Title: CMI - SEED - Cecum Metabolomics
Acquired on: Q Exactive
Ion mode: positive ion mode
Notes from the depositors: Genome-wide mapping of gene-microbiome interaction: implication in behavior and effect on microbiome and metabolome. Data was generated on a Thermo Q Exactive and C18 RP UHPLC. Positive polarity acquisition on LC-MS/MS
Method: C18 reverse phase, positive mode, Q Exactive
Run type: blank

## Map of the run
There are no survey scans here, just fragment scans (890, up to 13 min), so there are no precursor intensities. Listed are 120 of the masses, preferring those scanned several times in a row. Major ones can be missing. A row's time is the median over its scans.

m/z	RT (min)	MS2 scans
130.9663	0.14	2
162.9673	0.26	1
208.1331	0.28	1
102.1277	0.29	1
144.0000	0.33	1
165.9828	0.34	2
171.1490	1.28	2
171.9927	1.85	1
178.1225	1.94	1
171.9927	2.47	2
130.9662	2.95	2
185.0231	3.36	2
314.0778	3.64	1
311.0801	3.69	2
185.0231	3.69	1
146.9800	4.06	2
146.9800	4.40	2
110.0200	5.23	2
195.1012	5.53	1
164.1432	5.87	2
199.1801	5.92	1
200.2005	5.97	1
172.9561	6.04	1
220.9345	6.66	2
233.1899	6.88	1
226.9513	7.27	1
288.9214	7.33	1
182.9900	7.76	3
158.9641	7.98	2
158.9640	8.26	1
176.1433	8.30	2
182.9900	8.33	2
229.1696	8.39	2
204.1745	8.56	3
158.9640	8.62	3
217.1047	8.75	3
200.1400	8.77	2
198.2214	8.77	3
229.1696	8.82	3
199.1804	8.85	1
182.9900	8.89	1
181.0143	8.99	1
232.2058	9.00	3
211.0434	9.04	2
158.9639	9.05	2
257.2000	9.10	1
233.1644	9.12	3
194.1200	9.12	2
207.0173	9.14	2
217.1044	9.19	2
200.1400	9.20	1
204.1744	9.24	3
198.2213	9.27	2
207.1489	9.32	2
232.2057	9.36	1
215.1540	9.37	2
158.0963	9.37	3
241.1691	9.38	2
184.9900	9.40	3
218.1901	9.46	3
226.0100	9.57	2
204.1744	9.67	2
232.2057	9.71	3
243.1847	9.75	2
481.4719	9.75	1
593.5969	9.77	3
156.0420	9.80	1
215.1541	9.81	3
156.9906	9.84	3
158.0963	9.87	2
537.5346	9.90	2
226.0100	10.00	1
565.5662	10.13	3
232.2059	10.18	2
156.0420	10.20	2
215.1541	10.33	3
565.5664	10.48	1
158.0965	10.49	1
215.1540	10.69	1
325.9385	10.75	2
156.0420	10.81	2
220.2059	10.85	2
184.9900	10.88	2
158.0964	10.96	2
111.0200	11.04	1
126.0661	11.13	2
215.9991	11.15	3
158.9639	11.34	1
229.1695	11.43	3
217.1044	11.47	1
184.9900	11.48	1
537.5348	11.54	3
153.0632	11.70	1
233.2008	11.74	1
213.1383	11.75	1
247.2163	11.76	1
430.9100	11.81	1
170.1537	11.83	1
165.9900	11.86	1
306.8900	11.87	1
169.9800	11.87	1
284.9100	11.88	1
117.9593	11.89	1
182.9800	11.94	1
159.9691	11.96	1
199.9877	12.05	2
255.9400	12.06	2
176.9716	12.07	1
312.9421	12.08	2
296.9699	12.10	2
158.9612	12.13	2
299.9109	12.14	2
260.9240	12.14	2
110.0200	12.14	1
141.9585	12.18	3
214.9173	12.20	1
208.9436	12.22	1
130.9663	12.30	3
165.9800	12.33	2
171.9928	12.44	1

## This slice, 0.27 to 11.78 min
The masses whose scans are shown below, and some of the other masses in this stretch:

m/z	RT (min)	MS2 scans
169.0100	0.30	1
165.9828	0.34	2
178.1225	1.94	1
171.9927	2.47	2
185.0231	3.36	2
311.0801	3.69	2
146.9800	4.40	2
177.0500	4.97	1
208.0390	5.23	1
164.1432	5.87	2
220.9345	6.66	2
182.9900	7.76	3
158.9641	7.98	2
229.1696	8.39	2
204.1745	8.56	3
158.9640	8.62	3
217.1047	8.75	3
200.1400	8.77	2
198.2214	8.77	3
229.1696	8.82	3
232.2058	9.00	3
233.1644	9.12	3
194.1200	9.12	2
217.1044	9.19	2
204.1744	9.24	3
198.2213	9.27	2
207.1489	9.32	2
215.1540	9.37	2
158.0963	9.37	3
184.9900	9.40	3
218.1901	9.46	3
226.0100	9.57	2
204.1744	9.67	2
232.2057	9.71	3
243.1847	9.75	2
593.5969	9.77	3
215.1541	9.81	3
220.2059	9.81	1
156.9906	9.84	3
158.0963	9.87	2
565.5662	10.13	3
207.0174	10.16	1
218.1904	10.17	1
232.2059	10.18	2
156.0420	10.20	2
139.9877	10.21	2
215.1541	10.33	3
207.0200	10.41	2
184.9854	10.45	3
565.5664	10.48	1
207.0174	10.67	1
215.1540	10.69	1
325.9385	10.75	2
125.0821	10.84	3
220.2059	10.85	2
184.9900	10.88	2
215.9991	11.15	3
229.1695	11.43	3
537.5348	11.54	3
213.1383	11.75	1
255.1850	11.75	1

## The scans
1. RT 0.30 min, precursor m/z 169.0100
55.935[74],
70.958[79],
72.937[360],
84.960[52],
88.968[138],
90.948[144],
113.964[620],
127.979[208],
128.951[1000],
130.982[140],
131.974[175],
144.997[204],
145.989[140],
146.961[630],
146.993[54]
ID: Likely inorganic or metal-containing ion.

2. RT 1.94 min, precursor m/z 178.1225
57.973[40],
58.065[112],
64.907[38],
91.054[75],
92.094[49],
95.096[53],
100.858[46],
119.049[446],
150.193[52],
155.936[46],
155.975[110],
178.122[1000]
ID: Ion formula C11H16NO+; adduct and structure open. A better scan would help confirm this.
Peak assignments:
58.065 = C3H8N+
91.054 = C7H7+ (loss of C4H9NO)
119.049 = C8H7O+ (loss of C3H9N)
178.122 = precursor
Chance of each structure for C11H16NO [M]+:
trimethyl(phenacyl)azanium, C[N+](C)(C)CC(=O)c1ccccc1: 0.20
(3-formylphenyl)methyl-trimethylazanium, C[N+](C)(C)Cc1cccc(C=O)c1: 0.16
(2-formylphenyl)methyl-trimethylazanium, C[N+](C)(C)Cc1ccccc1C=O: 0.15
(4-formylphenyl)methyl-trimethylazanium, C[N+](C)(C)Cc1ccc(C=O)cc1: 0.03
other: 0.46

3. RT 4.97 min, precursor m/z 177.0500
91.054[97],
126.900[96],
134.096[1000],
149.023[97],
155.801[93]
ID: No annotation.

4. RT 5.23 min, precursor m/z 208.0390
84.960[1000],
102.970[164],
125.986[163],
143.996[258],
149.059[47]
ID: Likely calcium adduct ion: CaC7H10N3O2+.

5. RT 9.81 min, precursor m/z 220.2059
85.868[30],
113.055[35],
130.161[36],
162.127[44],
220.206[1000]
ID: Ion formula C15H26N+; adduct and structure open.

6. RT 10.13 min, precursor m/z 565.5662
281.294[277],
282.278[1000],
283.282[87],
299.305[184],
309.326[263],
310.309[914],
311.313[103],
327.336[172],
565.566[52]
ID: [M+H]+ of C36H72N2O2; probably N-[2-(hexadecanoylamino)ethyl]octadecanamide, CCCCCCCCCCCCCCCCCC(=O)NCCNC(=O)CCCCCCCCCCCCCCC or a near isomer. Likely class: Fatty Acyls.
Peak assignments:
281.294 = C18H37N2+
282.278 = C18H36NO+
299.305 = C18H39N2O+
309.326 = C20H41N2+
310.309 = C20H40NO+
327.336 = C20H43N2O+
565.566 = precursor

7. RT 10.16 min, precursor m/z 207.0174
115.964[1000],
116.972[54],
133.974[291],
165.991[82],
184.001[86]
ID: Likely inorganic or metal-containing ion.

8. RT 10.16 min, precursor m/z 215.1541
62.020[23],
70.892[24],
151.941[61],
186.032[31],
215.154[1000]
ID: Best ion formula, uncertain: C14H19N2+. Another ion of the same compound would help confirm this.

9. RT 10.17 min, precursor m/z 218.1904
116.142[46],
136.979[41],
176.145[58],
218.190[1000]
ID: Ion formula C15H24N+; adduct and structure open. A better scan would help confirm this.

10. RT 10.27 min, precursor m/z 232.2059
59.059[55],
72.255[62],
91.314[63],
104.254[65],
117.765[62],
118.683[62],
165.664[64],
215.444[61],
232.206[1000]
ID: Best ion formula, uncertain: C16H26N+. A better scan would help confirm this.

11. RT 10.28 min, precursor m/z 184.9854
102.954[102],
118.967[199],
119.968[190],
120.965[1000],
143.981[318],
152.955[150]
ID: Likely inorganic or metal-containing ion.

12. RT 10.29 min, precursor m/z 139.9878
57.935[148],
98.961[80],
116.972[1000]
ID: Likely inorganic or metal-containing ion.

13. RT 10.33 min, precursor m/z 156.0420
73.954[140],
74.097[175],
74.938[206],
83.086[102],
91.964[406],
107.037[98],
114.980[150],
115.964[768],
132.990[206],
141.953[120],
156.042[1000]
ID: Likely inorganic or metal-containing ion.

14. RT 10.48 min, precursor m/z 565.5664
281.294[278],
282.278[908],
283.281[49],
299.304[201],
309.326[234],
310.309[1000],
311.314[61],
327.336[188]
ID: [M+H]+ of C36H72N2O2; probably N-[2-(hexadecanoylamino)ethyl]octadecanamide, CCCCCCCCCCCCCCCCCC(=O)NCCNC(=O)CCCCCCCCCCCCCCC or a near isomer. Likely class: Fatty Acyls.
Peak assignments:
281.294 = C18H37N2+
282.278 = C18H36NO+
299.304 = C18H39N2O+
309.326 = C20H41N2+
310.309 = C20H40NO+
327.336 = C20H43N2O+

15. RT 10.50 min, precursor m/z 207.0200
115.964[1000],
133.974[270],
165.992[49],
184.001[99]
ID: Likely inorganic or metal-containing ion. A better scan would help confirm this.

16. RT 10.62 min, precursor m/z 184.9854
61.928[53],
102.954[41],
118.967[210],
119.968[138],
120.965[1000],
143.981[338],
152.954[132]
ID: Likely inorganic or metal-containing ion.

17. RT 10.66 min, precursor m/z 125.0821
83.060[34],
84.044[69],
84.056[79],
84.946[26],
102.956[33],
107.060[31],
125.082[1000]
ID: Ion formula C5H9N4+; adduct and structure open.

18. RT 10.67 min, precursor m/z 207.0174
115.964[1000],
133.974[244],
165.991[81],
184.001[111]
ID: Likely inorganic or metal-containing ion.

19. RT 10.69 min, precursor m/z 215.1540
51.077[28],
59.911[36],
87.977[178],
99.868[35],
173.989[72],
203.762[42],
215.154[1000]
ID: Best ion formula, uncertain: C14H19N2+. Another ion of the same compound would help confirm this.

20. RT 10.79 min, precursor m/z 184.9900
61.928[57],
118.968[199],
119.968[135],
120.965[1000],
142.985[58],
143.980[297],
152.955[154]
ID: Likely inorganic or metal-containing ion.

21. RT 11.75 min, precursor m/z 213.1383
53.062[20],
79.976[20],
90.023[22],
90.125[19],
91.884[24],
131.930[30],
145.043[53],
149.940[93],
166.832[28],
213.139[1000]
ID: Likely inorganic or metal-containing ion. A better scan would help confirm this.

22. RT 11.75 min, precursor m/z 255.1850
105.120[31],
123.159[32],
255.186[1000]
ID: Best ion formula, uncertain: C17H23N2+. A better scan would help confirm this.

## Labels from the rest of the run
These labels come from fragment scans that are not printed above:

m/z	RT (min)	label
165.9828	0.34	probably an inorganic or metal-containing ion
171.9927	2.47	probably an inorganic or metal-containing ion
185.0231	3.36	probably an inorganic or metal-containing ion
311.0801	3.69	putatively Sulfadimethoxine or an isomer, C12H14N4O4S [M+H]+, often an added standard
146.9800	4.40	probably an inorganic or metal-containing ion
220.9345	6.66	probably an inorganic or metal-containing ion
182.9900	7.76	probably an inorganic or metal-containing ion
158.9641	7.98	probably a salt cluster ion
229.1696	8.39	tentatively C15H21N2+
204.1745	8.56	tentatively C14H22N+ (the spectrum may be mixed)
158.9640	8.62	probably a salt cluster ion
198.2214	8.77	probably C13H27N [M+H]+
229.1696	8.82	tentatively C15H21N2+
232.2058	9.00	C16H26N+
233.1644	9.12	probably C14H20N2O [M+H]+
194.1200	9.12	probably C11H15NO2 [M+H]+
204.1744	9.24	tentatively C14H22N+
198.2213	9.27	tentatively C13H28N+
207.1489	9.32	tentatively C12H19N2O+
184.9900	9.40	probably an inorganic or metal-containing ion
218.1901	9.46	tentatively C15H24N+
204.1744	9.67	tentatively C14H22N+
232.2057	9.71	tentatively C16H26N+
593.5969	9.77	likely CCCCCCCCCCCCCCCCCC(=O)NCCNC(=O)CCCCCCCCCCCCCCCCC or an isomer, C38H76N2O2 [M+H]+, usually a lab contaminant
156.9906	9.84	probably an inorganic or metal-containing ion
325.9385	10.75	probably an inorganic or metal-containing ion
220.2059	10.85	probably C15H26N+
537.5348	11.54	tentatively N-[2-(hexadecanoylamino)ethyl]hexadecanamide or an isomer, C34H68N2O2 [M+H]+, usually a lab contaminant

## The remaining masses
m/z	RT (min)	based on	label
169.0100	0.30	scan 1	probably an inorganic or metal-containing ion
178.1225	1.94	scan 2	probably C11H16NO+
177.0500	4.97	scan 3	unassigned
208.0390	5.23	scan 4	probably a calcium adduct ion
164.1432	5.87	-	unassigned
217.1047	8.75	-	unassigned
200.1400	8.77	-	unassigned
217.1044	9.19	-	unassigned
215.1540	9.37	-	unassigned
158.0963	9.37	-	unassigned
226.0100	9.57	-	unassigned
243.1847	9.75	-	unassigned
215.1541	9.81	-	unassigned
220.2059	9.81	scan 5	probably C15H26N+
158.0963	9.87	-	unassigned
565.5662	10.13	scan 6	likely N-[2-(hexadecanoylamino)ethyl]octadecanamide or an isomer, C36H72N2O2 [M+H]+, usually a lab contaminant
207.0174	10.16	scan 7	probably an inorganic or metal-containing ion
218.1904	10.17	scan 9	probably C15H24N+
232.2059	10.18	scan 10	tentatively C16H26N+
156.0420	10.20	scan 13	probably an inorganic or metal-containing ion
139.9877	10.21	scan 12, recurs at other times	probably an inorganic or metal-containing ion (perhaps background, or a peak's tail)
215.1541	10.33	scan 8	tentatively C14H19N2+
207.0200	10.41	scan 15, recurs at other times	probably an inorganic or metal-containing ion (perhaps background, or a peak's tail)
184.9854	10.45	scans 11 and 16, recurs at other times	probably an inorganic or metal-containing ion (perhaps background, or a peak's tail)
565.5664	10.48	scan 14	likely N-[2-(hexadecanoylamino)ethyl]octadecanamide or an isomer, C36H72N2O2 [M+H]+, usually a lab contaminant
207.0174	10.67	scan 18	probably an inorganic or metal-containing ion
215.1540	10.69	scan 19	tentatively C14H19N2+
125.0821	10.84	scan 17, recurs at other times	probably C5H9N4+ (perhaps background, or a peak's tail)
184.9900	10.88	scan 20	probably an inorganic or metal-containing ion
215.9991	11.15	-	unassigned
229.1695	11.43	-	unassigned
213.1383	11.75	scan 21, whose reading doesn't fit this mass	unassigned
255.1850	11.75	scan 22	tentatively C17H23N2+